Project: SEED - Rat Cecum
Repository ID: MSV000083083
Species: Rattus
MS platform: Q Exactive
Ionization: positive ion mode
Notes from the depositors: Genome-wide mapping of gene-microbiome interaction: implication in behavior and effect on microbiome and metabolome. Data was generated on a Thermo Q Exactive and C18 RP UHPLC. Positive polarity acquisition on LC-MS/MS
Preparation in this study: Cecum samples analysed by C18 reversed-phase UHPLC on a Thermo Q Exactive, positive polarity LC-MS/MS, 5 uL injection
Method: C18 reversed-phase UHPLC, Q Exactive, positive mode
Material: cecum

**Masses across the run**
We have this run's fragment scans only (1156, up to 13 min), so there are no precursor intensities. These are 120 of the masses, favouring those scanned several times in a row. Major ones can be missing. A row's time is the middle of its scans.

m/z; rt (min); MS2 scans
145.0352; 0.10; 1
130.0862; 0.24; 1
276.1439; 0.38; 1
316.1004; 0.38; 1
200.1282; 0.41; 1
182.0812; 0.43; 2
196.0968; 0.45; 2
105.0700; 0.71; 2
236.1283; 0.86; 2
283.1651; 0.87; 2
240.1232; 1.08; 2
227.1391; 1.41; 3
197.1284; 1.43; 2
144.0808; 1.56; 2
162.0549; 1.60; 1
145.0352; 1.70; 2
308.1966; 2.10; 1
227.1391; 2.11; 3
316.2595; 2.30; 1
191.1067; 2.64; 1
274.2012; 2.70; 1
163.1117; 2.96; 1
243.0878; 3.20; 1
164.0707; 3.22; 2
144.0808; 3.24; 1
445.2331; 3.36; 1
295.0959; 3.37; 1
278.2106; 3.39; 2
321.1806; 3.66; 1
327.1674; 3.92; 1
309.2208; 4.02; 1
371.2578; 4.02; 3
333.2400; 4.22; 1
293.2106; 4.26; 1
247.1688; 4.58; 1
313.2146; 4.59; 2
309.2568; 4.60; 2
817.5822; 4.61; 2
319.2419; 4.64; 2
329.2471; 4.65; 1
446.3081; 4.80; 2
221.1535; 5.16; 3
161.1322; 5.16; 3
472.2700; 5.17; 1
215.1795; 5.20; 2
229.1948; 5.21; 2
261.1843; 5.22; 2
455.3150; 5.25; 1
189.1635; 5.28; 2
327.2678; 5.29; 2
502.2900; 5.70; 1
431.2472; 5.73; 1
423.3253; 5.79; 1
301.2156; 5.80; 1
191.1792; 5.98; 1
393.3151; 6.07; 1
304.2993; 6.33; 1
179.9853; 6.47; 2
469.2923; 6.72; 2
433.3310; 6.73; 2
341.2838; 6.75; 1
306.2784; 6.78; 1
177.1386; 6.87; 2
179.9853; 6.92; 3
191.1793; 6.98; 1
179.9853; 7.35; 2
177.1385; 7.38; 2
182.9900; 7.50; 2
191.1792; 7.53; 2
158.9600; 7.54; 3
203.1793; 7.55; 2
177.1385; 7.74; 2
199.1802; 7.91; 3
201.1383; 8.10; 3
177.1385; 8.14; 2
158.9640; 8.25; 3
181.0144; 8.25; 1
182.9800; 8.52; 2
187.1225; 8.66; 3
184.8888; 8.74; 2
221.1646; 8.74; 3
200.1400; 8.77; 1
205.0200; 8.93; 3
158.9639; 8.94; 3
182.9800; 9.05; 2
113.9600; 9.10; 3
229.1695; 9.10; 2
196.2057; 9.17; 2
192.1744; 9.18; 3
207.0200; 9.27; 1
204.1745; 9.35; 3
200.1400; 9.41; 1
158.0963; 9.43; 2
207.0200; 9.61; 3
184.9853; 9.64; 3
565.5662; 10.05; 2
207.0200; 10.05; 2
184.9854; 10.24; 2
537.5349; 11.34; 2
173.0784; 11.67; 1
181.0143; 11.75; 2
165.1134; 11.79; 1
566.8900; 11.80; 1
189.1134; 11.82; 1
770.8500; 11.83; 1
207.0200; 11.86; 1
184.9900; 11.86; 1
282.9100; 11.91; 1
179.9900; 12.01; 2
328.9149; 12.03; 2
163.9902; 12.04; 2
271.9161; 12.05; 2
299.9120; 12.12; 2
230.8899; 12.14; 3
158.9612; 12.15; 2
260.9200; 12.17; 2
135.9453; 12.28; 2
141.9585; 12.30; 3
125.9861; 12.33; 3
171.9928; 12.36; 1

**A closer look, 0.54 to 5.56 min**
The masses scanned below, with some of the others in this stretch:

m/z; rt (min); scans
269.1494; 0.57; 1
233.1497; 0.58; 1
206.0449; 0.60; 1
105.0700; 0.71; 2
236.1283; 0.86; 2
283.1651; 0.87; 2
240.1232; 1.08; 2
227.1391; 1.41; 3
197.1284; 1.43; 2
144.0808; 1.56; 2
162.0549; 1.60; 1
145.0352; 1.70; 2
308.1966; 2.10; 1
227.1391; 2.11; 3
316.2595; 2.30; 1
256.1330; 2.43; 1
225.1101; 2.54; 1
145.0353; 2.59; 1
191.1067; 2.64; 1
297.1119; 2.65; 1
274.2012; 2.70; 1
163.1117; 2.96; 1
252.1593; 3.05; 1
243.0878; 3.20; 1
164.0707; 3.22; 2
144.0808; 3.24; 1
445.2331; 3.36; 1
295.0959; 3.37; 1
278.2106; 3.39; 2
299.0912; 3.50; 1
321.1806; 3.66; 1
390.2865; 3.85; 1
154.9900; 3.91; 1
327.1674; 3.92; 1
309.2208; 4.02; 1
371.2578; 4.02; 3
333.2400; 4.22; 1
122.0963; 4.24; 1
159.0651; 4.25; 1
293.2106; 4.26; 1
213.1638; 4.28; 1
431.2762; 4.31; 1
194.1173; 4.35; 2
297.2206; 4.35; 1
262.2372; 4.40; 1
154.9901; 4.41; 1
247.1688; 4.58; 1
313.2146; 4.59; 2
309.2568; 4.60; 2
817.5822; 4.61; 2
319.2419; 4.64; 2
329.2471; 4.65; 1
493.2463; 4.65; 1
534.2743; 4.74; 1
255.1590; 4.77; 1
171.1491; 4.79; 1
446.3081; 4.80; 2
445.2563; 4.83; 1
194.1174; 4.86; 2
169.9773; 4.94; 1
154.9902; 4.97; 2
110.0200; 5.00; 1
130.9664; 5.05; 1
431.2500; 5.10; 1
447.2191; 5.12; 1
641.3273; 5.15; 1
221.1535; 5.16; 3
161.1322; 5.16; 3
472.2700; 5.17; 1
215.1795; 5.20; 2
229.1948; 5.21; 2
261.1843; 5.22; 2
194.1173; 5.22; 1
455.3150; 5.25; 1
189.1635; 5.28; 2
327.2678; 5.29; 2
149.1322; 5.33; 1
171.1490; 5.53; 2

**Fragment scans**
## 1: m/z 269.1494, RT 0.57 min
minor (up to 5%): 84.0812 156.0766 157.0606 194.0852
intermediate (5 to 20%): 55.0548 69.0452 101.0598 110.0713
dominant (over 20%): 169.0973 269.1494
Ion formula probably C13H21N2O4+. Another ion of the same compound would help confirm this. Confidence 0.82.
Annotated peaks:
- 269.1494 C13H21N2O4+ precursor
- 169.0973 C8H13N2O2+
- 157.0606 C6H9N2O3+
- 101.0598 C5H9O2+
- 84.0812 C5H10N+
- 69.0452 C3H5N2+
- 55.0548 C4H7+

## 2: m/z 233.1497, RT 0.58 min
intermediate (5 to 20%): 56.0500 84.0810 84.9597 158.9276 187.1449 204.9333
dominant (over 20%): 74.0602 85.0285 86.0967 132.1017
Ion C10H21N2O4+, likely [M+H]+ of C10H20N2O4; structure open. Confidence 0.95.
Annotated peaks:
- 187.1449 C9H19N2O2+ loss of CH2O2
- 132.1017 C6H14NO2+
- 86.0967 C5H12N+
- 85.0285 C4H5O2+
- 84.0810 C5H10N+
- 74.0602 C3H8NO+
- 56.0500 C3H6N+

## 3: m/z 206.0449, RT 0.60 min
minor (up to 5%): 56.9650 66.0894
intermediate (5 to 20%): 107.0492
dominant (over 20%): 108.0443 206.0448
Ion formula probably C10H8NO4+. Confidence 0.90.
Annotated peaks:
- 206.0448 C10H8NO4+ precursor
- 108.0443 C6H6NO+ loss of C4H2O3
- 107.0492 C7H7O+ loss of C3HNO3
Structure candidates for C10H7NO4 [M+H]+, most likely first:
- 8-hydroxy-4-methyl-1H-quinoline-2,5,6-trione, Cc1cc(=O)[nH]c2c1C(=O)C(=O)C=C2O: 0.06
- O=c1ccc(=O)on2cccccc-2o1: 0.04
- something else: 0.90

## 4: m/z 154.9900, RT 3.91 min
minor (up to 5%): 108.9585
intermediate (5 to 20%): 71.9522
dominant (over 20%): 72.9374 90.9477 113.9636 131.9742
Reads as inorganic or metal-containing ion. Confidence 0.80.

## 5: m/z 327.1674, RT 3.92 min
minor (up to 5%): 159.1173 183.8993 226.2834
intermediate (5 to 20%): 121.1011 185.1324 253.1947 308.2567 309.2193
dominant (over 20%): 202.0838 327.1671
Ion formula probably C17H24N2NaO3+. Confidence 0.62.
Annotated peaks:
- 327.1671 C17H24N2NaO3+ precursor
- 202.0838 C10H13NNaO2+
- 185.1324 C14H17+
- 159.1173 C12H15+
- 121.1011 C9H13+
Structure candidates for C17H24N2O3 [M+Na]+, most likely first:
- methyl (2S)-2-(cyclohexylcarbamoylamino)-3-phenylpropanoate, COC(=O)C(Cc1ccccc1)NC(=O)NC1CCCCC1: 0.10
- COC(=O)C(Cc1ccccc1)NC(=O)C1(N)CCCCC1: 0.06
- something else: 0.84

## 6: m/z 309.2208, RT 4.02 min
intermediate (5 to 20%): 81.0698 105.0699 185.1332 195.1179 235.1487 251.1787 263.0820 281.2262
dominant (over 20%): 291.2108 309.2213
Ion formula probably C22H29O+. Confidence 0.78.
Annotated peaks:
- 309.2213 C22H29O+ precursor
- 291.2108 C22H27+ loss of H2O
- 281.2262 C21H29+ loss of CO
- 251.1787 C19H23+ loss of C3H6O
- 235.1487 C18H19+ loss of C4H10O
- 185.1332 C14H17+
- 105.0699 C8H9+
- 81.0698 C6H9+

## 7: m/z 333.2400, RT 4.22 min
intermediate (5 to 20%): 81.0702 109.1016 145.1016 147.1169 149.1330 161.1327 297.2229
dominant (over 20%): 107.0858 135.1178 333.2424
Ion C21H33O3+, likely [M+H]+ of C21H32O3; structure open. Confidence 0.89.
Annotated peaks:
- 333.2424 C21H33O3+ precursor
- 161.1327 C12H17+
- 149.1330 C11H17+
- 147.1169 C11H15+
- 145.1016 C11H13+
- 109.1016 C8H13+
- 107.0858 C8H11+
- 81.0702 C6H9+
Structure candidates for C21H32O3 [M+H]+, most likely first:
- CC12CCC(O)CC1CCC1C2CCC2(C)C(=CC=O)CCC12O: 0.09
- CC12CCC3C(CCC4CC(O)CCC43C)C1CC=C2C(=O)CO (in silico): 0.07
- CC(=O)C1=CC(O)C2C3CCC4CC(O)CCC4(C)C3CCC12C: 0.06
- Alfaxalone, CC(=O)C1CCC2C3CCC4CC(O)CCC4(C)C3C(=O)CC12C: 0.06
- CC(=O)C12OC1CC1C3CCC4CC(O)CCC4(C)C3CCC12C: 0.03
- something else: 0.69

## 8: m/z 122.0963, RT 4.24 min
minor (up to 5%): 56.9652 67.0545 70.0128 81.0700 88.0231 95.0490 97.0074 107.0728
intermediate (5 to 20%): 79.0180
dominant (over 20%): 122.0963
The ion is C8H12N+.

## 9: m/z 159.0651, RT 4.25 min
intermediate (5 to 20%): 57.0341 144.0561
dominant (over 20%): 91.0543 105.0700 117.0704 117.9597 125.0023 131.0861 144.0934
Ion formula probably C7H11O4+. This scan alone may not settle the call.

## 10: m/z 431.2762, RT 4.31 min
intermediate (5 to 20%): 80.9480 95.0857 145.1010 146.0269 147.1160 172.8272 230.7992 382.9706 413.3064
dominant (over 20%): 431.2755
Ion formula probably C24H40NaO5+. This scan alone may not settle the call.

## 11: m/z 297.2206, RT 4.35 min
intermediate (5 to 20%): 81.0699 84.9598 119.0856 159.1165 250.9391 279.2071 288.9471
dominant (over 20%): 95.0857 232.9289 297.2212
Ion formula probably C21H29O+. This scan alone may not settle the call.

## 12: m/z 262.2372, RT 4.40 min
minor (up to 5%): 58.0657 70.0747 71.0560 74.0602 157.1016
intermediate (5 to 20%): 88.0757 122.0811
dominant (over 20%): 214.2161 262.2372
[M+H]+ of C14H31NO3; a weak lead is N,N-bis(2-hydroxyethyl)decan-1-amine oxide, CCCCCCCCCC[N+]([O-])(CCO)CCO or something close to it. Confidence 0.63.
Annotated peaks:
- 262.2372 C14H32NO3+ precursor
- 214.2161 C13H28NO+ loss of CH4O2
- 122.0811 C4H12NO3+
- 88.0757 C4H10NO+
- 74.0602 C3H8NO+
- 58.0657 C3H8N+

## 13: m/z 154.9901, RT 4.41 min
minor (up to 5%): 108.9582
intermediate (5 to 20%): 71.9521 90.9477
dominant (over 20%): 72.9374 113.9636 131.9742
Reads as inorganic or metal-containing ion. Confidence 0.80.

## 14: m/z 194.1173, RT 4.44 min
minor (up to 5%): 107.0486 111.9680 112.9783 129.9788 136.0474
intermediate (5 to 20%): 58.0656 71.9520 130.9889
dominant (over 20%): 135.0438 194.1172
Ion C11H16NO2+, likely [M]+ of C11H16NO2; structure open. Confidence 0.81.
Annotated peaks:
- 194.1172 C11H16NO2+ precursor
- 135.0438 C8H7O2+ loss of C3H9N
- 58.0656 C3H8N+
Structure candidates for C11H16NO2 [M]+, most likely first:
- (4-carboxyphenyl)methyl-trimethylazanium, C[N+](C)(C)Cc1ccc(C(=O)O)cc1: 0.48
- (3-carboxyphenyl)methyl-trimethylazanium, C[N+](C)(C)Cc1cccc(C(=O)O)c1: 0.03
- something else: 0.49

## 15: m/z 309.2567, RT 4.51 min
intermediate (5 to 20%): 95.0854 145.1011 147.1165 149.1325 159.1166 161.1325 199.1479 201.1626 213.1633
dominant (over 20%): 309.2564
Ion formula probably C23H33+. Another ion of the same compound would help confirm this. Confidence 0.88.
Annotated peaks:
- 309.2564 C23H33+ precursor
- 213.1633 C16H21+ loss of C7H12
- 199.1479 C15H19+
- 161.1325 C12H17+
- 159.1166 C12H15+
- 149.1325 C11H17+
- 147.1165 C11H15+
- 145.1011 C11H13+
- 95.0854 C7H11+

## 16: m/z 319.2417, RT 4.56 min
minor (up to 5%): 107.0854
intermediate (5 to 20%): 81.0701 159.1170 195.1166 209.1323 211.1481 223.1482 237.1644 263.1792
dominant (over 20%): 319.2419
Ion formula probably C24H31+. Confidence 0.77.
Annotated peaks:
- 319.2419 C24H31+ precursor
- 263.1792 C20H23+ loss of C4H8
- 237.1644 C18H21+ loss of C6H10
- 223.1482 C17H19+ loss of C7H12
- 211.1481 C16H19+
- 209.1323 C16H17+
- 195.1166 C15H15+
- 159.1170 C12H15+
- 107.0854 C8H11+
- 81.0701 C6H9+

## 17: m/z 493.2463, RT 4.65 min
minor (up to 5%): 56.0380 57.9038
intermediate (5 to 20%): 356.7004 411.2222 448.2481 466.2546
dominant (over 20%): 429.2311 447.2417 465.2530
Neutral losses: CO to 465.2530, CH2O2 to 447.2417, CH2O2 + H2O to 429.2311. Candidate ion formulas, none certain: C23H43O7P2+, score 0.11.

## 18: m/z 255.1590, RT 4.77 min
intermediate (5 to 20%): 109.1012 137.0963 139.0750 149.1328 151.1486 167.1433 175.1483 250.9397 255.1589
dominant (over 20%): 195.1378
Ion C14H23O4+, likely [M+H]+ of C14H22O4; structure open. Confidence 0.88.
Annotated peaks:
- 255.1589 C14H23O4+ precursor
- 195.1378 C12H19O2+ loss of C2H4O2
- 175.1483 C13H19+ loss of CH4O4
- 167.1433 C11H19O+ loss of C3H4O3
- 151.1486 C11H19+
- 149.1328 C11H17+
- 139.0750 C8H11O2+
- 137.0963 C9H13O+
- 109.1012 C8H13+

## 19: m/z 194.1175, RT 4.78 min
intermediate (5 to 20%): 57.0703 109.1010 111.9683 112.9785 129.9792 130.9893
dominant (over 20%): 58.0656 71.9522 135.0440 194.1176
Ion C11H16NO2+, likely [M]+ of C11H16NO2; structure open. Confidence 0.79.
Annotated peaks:
- 194.1176 C11H16NO2+ precursor
- 135.0440 C8H7O2+ loss of C3H9N
- 109.1010 C8H13+ loss of C3H3NO2
- 58.0656 C3H8N+
- 57.0703 C4H9+
Structure candidates for C11H16NO2 [M]+, most likely first:
- (4-carboxyphenyl)methyl-trimethylazanium, C[N+](C)(C)Cc1ccc(C(=O)O)cc1: 0.48
- (3-carboxyphenyl)methyl-trimethylazanium, C[N+](C)(C)Cc1cccc(C(=O)O)c1: 0.03
- something else: 0.49

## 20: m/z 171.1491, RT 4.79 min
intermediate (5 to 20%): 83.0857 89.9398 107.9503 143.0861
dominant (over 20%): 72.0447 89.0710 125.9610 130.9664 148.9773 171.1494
Ion formula probably C9H19N2O+.

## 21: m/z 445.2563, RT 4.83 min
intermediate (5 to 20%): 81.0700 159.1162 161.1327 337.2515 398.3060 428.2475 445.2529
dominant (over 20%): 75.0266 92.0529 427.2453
Ion formula probably C24H38NaO6+. This scan alone may not settle the call. Some main peaks are unassigned, so the spectrum may be mixed.

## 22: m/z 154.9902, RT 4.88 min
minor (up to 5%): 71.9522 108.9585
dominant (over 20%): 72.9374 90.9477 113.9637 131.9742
Reads as inorganic or metal-containing ion. Confidence 0.80.

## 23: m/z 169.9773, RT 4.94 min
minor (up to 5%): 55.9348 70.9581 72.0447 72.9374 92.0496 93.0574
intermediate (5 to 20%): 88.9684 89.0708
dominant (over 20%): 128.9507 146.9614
Reads as inorganic or metal-containing ion. Confidence 0.80.

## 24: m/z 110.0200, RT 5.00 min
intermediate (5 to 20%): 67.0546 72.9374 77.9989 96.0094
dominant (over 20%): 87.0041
Reads as inorganic or metal-containing ion. This scan alone may not settle the call. Confidence 0.90.

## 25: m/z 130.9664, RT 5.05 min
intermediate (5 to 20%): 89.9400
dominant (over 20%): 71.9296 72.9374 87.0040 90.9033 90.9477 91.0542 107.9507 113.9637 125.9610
Reads as inorganic or metal-containing ion. Confidence 0.80.

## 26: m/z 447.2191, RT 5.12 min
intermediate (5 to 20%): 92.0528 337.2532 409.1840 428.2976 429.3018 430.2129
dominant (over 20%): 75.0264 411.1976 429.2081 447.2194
Neutral losses: H2O to 429.2081, 2 H2O to 411.1976. Candidate ion formulas, none certain: C25H35O5S+, score 0.39.

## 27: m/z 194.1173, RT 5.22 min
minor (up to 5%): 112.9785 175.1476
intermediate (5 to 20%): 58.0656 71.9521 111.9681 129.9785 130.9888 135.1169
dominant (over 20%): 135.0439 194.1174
Ion C11H16NO2+, likely [M]+ of C11H16NO2; structure open. Confidence 0.79.
Annotated peaks:
- 194.1174 C11H16NO2+ precursor
- 135.1169 C10H15+ loss of CHNO2
- 135.0439 C8H7O2+ loss of C3H9N
- 58.0656 C3H8N+
Structure candidates for C11H16NO2 [M]+, most likely first:
- (4-carboxyphenyl)methyl-trimethylazanium, C[N+](C)(C)Cc1ccc(C(=O)O)cc1: 0.48
- (3-carboxyphenyl)methyl-trimethylazanium, C[N+](C)(C)Cc1cccc(C(=O)O)c1: 0.03
- something else: 0.49

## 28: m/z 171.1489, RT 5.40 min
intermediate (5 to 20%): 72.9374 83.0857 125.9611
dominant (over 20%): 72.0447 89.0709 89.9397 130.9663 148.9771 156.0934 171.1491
[M+H]+ of C9H18N2O; best candidate, uncertain: 3-Cyclohexyl-1,1-dimethylurea, CN(C)C(=O)NC1CCCCC1.

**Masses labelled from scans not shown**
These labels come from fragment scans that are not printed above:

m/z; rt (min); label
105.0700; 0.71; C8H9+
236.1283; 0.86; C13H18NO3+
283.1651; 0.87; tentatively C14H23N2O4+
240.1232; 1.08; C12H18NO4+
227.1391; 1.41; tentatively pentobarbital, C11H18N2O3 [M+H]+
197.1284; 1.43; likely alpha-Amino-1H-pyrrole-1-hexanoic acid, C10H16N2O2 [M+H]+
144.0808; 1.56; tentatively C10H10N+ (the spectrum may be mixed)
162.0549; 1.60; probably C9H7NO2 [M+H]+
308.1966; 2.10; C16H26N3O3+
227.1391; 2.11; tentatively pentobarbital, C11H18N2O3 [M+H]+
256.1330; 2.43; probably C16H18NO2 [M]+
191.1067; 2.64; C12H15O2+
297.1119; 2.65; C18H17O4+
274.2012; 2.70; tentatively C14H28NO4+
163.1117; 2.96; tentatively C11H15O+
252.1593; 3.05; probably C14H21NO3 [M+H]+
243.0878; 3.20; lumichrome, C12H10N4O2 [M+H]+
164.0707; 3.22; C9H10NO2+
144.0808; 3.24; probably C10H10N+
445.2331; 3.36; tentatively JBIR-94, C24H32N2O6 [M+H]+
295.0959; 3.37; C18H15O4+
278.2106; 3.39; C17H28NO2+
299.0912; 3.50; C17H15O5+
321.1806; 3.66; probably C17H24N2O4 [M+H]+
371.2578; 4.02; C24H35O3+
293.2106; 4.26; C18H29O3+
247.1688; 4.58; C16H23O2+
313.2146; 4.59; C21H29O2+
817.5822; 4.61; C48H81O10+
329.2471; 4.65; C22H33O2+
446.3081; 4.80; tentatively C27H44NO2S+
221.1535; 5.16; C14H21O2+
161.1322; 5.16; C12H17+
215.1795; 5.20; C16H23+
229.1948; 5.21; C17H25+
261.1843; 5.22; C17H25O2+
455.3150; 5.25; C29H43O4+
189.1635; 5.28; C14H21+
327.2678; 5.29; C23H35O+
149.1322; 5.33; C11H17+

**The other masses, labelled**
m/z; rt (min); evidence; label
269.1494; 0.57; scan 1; tentatively C13H21N2O4+
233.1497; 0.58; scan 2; probably C10H20N2O4 [M+H]+
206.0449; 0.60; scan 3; tentatively C10H8NO4+
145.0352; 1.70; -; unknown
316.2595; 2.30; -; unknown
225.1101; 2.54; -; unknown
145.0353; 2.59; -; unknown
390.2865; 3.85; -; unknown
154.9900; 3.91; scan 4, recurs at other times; probably an inorganic or metal-containing ion (perhaps background, or a peak's tail)
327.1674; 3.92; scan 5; tentatively C17H24N2NaO3+
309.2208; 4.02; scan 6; tentatively C22H29O+
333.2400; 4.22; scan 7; probably C21H32O3 [M+H]+
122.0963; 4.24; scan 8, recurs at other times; probably C8H12N+ (perhaps background, or a peak's tail)
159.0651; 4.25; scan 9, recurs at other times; tentatively C7H11O4+ (perhaps background, or a peak's tail)
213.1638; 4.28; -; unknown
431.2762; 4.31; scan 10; tentatively C24H40NaO5+
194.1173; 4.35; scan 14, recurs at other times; probably C11H16NO2 [M]+ (perhaps background, or a peak's tail)
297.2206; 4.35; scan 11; tentatively C21H29O+
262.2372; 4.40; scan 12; tentatively N,N-bis(2-hydroxyethyl)decan-1-amine oxide or an isomer, C14H31NO3 [M+H]+, usually a lab contaminant
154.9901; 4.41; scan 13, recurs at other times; probably an inorganic or metal-containing ion (perhaps background, or a peak's tail)
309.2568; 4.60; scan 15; tentatively C23H33+
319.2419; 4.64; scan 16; tentatively C24H31+
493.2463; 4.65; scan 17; unknown
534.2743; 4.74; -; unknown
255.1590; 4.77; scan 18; probably C14H22O4 [M+H]+
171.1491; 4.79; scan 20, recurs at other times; tentatively C9H19N2O+ (perhaps background, or a peak's tail)
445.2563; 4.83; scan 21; tentatively C24H38NaO6+ (the spectrum may be mixed)
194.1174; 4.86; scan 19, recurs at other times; probably C11H16NO2 [M]+ (perhaps background, or a peak's tail)
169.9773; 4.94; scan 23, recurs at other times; probably an inorganic or metal-containing ion (perhaps background, or a peak's tail)
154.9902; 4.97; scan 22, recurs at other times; probably an inorganic or metal-containing ion (perhaps background, or a peak's tail)
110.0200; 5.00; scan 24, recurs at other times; probably an inorganic or metal-containing ion (perhaps background, or a peak's tail)
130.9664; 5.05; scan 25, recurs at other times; probably an inorganic or metal-containing ion (perhaps background, or a peak's tail)
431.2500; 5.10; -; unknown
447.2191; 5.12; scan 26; unknown
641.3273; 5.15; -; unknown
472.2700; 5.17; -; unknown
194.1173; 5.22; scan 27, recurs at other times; probably C11H16NO2 [M]+ (perhaps background, or a peak's tail)
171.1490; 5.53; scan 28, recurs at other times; tentatively 3-Cyclohexyl-1,1-dimethylurea, C9H18N2O [M+H]+ (perhaps background, or a peak's tail)